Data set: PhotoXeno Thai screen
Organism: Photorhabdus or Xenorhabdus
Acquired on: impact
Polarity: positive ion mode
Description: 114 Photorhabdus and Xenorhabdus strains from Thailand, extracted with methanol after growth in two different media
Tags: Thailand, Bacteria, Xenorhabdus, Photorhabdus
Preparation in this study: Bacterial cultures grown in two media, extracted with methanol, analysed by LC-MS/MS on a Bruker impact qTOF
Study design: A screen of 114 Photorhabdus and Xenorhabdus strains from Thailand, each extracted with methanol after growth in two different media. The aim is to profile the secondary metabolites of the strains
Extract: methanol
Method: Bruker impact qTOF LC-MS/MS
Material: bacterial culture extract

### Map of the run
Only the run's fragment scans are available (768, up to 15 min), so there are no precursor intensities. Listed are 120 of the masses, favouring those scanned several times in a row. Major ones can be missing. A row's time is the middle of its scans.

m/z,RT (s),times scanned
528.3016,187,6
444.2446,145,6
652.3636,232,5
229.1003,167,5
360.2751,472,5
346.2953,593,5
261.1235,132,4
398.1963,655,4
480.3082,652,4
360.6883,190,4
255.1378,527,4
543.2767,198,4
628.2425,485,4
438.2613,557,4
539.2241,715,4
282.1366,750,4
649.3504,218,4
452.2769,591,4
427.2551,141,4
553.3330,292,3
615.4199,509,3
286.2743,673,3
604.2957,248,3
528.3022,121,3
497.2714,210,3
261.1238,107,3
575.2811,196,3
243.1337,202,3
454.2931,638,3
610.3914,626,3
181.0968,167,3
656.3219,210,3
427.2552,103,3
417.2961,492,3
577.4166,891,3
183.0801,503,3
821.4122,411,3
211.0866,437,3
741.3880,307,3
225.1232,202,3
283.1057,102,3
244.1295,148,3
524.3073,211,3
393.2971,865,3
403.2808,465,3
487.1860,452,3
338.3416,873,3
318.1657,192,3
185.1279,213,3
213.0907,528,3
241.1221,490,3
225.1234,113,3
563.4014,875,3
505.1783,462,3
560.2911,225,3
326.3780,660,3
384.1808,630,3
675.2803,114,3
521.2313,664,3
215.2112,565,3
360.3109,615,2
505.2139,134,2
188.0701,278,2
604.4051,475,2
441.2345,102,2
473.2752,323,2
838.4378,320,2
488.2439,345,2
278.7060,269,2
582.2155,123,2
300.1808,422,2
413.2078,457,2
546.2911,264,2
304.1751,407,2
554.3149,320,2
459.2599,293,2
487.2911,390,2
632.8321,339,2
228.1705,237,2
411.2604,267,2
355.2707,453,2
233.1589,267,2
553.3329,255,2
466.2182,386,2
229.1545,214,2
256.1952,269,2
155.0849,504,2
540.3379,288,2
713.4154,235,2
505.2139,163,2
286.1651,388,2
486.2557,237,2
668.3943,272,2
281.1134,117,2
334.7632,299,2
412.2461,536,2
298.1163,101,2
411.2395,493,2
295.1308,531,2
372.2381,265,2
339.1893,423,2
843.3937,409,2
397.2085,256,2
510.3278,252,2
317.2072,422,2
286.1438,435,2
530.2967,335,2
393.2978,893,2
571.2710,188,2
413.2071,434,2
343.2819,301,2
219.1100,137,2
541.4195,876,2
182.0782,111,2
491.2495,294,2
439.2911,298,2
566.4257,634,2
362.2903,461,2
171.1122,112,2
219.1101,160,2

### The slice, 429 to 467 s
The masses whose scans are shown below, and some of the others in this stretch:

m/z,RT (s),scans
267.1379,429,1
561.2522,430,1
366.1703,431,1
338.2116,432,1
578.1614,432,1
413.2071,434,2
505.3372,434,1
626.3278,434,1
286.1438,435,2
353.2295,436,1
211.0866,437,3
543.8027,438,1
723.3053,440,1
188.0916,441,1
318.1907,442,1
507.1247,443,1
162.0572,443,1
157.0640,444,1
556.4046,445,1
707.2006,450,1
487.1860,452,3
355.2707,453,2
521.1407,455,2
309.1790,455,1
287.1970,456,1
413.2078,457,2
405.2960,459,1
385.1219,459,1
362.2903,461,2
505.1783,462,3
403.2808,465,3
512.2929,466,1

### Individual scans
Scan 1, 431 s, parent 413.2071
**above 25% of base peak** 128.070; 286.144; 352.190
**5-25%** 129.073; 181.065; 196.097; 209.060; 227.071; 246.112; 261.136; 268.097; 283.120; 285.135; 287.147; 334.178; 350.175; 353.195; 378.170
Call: Best ion formula, uncertain: C23H29N2O5+. Confidence 0.81.

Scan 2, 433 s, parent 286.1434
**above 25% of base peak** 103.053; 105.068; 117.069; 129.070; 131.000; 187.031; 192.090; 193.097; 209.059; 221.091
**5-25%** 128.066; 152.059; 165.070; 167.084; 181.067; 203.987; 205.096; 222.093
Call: C17H20NO3+; most likely C17H19NO3 as [M+H]+. No structure assigned. Confidence 0.86.

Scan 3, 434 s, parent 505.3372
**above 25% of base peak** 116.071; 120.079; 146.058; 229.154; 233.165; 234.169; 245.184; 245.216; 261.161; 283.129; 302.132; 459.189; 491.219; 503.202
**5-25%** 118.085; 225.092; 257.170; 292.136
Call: C27H45N4O5+; most likely C27H44N4O5 as [M+H]+. No structure assigned. This scan alone may not settle the call. Confidence 0.89.

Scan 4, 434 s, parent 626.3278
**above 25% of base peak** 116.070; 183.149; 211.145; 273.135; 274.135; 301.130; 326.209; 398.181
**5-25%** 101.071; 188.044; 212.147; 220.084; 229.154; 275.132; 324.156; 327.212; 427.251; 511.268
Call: Assigned ions: 398.181 C20H24N5O4+, 229.154 C11H21N2O3+, 188.044 C9H6N3O2+, 183.149 C10H19N2O+, 116.070 C5H10NO2+, 101.071 C4H9N2O+. C31H44N7O7+; most likely C31H43N7O7 as [M+H]+. No structure assigned. Confidence 0.70.

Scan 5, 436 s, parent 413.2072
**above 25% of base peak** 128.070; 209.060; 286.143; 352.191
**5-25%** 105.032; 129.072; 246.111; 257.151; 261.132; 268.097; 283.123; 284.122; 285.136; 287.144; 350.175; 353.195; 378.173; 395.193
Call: Neutral losses: H2O + NH3 to 378.173. Best ion formula, uncertain: C23H29N2O5+. Confidence 0.81.

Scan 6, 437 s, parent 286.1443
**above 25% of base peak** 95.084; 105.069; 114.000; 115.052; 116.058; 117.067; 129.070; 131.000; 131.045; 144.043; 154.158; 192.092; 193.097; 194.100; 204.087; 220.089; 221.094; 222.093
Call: Best ion formula, uncertain: C17H20NO3+. This scan alone may not settle the call. Some main peaks are unassigned, so the spectrum may be mixed.

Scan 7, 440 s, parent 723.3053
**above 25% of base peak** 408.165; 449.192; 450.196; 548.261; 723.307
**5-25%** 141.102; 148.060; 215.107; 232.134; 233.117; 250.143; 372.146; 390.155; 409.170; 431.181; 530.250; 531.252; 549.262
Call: Assigned product ions: 250.143 C14H20NO3+, 215.107 C14H15O2+. Best ion formula, uncertain: C33H47N4O14+. Confidence 0.63.

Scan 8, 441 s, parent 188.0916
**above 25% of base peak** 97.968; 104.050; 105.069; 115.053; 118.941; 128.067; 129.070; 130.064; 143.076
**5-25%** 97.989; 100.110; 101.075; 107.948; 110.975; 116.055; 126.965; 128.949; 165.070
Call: Fragments with one fitting formula: 100.110 C6H14N+. No formula scored well. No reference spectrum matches.

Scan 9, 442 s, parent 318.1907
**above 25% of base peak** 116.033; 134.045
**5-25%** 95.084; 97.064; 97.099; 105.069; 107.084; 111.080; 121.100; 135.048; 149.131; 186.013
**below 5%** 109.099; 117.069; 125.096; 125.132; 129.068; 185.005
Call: C15H28NO6+; most likely C15H27NO6 as [M+H]+. No structure assigned. Confidence 0.87. Class: Carboxylic acids and derivatives.
Structure candidates for C15H27NO6 [M+H]+, most likely first: 3-hydroxyundecanoyl aspartic acid, CCCCCCCCC(O)CC(=O)NC(CC(=O)O)C(=O)O (in silico): 0.19 | something else: 0.81

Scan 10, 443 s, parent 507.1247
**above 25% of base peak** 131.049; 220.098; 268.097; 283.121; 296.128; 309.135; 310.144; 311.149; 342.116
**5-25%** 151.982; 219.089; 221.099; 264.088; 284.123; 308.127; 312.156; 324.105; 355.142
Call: Likely metal adduct ion. Confidence 0.56.

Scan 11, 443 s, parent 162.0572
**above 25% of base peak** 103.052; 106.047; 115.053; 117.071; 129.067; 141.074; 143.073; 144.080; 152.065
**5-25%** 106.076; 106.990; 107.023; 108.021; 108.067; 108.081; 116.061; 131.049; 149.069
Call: No formula scored well. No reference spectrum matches.

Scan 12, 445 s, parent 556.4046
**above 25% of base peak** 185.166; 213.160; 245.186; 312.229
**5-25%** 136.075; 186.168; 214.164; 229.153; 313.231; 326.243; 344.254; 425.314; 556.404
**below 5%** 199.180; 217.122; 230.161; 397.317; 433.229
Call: Fragments: 312.229 C16H30N3O3+, 229.153 C11H21N2O3+, 213.160 C11H21N2O2+, 185.166 C10H21N2O+. Best ion formula, uncertain: C28H54N5O6+. Confidence 0.57.
Structure candidates for C28H53N5O6 [M+H]+, most likely first: CCCC(N)C(=O)NC(C(=O)NC(C(=O)NC(CC(C)C)C(=O)NC(C(=O)O)C(C)CC)C(C)C)C(C)CC (in silico): 0.08 | CCC(C)C(NC(=O)C(CC(C)C)NC(=O)C(NC(=O)C(N)C(C)C)C(C)C)C(=O)NC(CC(C)C)C(=O)O: 0.04 | something else: 0.88

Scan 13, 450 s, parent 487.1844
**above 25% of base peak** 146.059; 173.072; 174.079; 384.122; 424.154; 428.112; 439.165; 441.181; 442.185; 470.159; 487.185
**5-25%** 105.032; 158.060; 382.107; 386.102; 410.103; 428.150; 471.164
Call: Neutral losses: NH3 to 470.159, CH2O2 to 441.181, C3H9N to 428.112. Peaks explained: 470.159 C28H24NO6+, 441.181 C27H25N2O4+, 439.165 C27H23N2O4+, 428.112 C25H18NO6+, 424.154 C27H22NO4+, 146.059 C9H8NO+. C28H27N2O6+; most likely C28H26N2O6 as [M+H]+. No structure assigned. Confidence 0.71.

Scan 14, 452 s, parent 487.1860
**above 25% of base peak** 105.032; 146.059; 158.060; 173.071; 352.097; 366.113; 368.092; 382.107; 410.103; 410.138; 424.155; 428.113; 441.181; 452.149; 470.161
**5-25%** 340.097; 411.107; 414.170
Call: Neutral losses: NH3 to 470.161, H2O + NH3 to 452.149, CH2O2 to 441.181, C3H9N to 428.113. C28H27N2O6+; most likely C28H26N2O6 as [M+H]+. No structure assigned. Confidence 0.75.

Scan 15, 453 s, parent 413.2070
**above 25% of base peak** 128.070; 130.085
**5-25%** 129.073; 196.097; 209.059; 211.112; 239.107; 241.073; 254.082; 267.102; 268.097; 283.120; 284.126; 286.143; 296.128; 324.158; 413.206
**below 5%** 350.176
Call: Tentative formulas, best first: C20H33N2O5S+ 0.12; C23H29N2O5+ 0.08. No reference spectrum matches.

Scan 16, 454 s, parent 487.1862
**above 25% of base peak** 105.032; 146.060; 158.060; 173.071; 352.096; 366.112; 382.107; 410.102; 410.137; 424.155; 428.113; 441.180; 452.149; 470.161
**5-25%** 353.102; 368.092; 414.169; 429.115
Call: Neutral losses: NH3 to 470.161, H2O + NH3 to 452.149, CH2O2 to 441.180, C3H9N to 428.113. C28H27N2O6+; most likely C28H26N2O6 as [M+H]+. No structure assigned. Confidence 0.75.

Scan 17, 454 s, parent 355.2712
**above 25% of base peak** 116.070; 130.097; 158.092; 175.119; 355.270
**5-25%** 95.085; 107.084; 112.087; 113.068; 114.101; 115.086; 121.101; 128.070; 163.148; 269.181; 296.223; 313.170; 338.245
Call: Neutral losses: NH3 to 338.245. C18H35N4O3+; most likely C18H34N4O3 as [M+H]+. No structure assigned. Confidence 0.91. Class: Carboxylic acids and derivatives. This scan alone may not settle the call.

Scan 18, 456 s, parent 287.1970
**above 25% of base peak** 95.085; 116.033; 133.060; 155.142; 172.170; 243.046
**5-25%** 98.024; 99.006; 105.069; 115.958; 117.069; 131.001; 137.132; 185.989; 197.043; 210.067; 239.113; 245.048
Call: Fragments with one fitting formula: 137.132 C10H17+, 116.033 C4H6NO3+, 98.024 C4H4NO2+. Tentative formulas, best first: C14H27N2O4+ 0.28. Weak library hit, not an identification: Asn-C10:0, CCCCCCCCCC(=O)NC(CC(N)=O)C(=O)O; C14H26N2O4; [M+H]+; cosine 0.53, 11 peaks.

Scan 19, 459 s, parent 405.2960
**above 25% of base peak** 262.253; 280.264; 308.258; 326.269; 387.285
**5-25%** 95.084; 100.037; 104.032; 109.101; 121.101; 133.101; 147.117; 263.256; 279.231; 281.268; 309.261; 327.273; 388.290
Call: Neutral losses: H2O to 387.285. C20H41N2O6+; most likely C20H40N2O6 as [M+H]+. No structure assigned. Confidence 0.76.

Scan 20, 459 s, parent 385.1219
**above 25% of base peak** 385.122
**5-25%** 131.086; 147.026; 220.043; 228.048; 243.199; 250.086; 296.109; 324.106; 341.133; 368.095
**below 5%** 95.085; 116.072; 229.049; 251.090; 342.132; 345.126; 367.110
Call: Neutral losses: NH3 to 368.095, H2O to 367.110, CO2 to 341.133. Peaks explained: 368.095 C20H18NO4S+, 341.133 C19H21N2O2S+, 324.106 C19H18NO2S+, 296.109 C18H18NOS+, 228.048 C13H10NOS+, 147.026 C9H7S+. Best ion formula, uncertain: C20H21N2O4S+. Confidence 0.56.

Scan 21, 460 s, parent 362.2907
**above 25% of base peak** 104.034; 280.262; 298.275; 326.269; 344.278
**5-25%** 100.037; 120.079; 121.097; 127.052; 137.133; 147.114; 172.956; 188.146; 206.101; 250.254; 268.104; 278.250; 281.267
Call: Neutral losses: H2O to 344.278, 2 H2O to 326.269, CH2O2 + H2O to 298.275. Tentative formulas, best first: C19H40NO5+ 0.71. The first would be C19H39NO5 as [M+H]+. If C19H40NO5+: peaks explained: 280.262 C18H34NO+, 104.034 C3H6NO3+. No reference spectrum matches.

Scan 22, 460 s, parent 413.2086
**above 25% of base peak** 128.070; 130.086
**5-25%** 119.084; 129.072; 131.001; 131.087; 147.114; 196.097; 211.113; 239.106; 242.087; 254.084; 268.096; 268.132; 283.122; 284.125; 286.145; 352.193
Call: Tentative formulas, best first: C20H33N2O5S+ 0.51. The first would be C20H32N2O5S as [M+H]+. If C20H33N2O5S+: assigned ions: 284.125 C17H18NO3+, 268.096 C13H18NO3S+, 130.086 C6H12NO2+, 128.070 C6H10NO2+. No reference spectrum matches.

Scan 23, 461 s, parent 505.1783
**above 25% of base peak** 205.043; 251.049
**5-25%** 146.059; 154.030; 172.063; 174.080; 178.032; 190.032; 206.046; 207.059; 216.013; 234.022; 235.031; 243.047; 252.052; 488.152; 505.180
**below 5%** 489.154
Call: Neutral losses: NH3 to 488.152. C28H29N2O5S+; most likely C28H28N2O5S as [M+H]+. No structure assigned. Confidence 0.83.

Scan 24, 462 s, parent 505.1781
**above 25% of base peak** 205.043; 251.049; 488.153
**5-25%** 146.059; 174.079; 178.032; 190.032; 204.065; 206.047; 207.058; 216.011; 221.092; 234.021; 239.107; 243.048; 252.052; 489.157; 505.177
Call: Neutral losses: NH3 to 488.153. C28H29N2O5S+; most likely C28H28N2O5S as [M+H]+. No structure assigned. Confidence 0.84.

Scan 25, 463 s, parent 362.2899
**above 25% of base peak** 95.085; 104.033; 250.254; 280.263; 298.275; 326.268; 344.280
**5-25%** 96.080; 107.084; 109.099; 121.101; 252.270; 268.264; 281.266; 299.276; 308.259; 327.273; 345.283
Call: Neutral losses: H2O to 344.280, 2 H2O to 326.268, 3 H2O to 308.259, CH2O2 + H2O to 298.275. Tentative formulas, best first: C19H40NO5+ 0.87. The first would be C19H39NO5 as [M+H]+. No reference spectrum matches.

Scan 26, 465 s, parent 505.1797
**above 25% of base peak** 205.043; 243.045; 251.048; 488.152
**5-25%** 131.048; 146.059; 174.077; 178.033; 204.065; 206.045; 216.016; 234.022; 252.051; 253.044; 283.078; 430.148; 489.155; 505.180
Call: Neutral losses: NH3 to 488.152. Peaks explained: 488.152 C28H26NO5S+, 205.043 C10H9N2OS+, 178.033 C9H8NOS+. C28H29N2O5S+; most likely C28H28N2O5S as [M+H]+. No structure assigned. Confidence 0.83.

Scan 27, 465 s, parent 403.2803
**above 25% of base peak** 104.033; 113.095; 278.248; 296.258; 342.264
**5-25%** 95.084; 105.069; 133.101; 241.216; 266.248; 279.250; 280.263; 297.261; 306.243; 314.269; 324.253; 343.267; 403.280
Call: Fragments with one fitting formula: 104.033 C3H6NO3+. Tentative formulas, best first: C20H39N2O6+ 0.10. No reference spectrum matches.

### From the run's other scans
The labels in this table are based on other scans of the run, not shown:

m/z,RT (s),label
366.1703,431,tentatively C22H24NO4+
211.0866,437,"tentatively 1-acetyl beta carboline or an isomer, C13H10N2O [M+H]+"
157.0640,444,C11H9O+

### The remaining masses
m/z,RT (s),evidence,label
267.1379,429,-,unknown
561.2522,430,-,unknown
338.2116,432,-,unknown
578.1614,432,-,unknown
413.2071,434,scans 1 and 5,tentatively C23H29N2O5+
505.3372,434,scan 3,probably C27H44N4O5 [M+H]+
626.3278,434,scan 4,probably C31H43N7O7 [M+H]+
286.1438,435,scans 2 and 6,probably C17H19NO3 [M+H]+
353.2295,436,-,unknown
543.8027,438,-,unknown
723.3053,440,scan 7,tentatively C33H47N4O14+
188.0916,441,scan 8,unknown
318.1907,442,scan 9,probably C15H27NO6 [M+H]+
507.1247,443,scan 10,probably a metal adduct ion
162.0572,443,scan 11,unknown
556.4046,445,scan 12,tentatively C28H54N5O6+
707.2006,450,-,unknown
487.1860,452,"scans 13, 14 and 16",probably C28H26N2O6 [M+H]+
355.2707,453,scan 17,probably C18H34N4O3 [M+H]+
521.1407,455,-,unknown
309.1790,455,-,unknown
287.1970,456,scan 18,unknown
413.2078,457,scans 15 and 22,unknown
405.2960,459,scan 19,probably C20H40N2O6 [M+H]+
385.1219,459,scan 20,tentatively C20H21N2O4S+
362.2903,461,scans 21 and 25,unknown
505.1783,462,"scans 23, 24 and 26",probably C28H28N2O5S [M+H]+
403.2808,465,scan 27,unknown
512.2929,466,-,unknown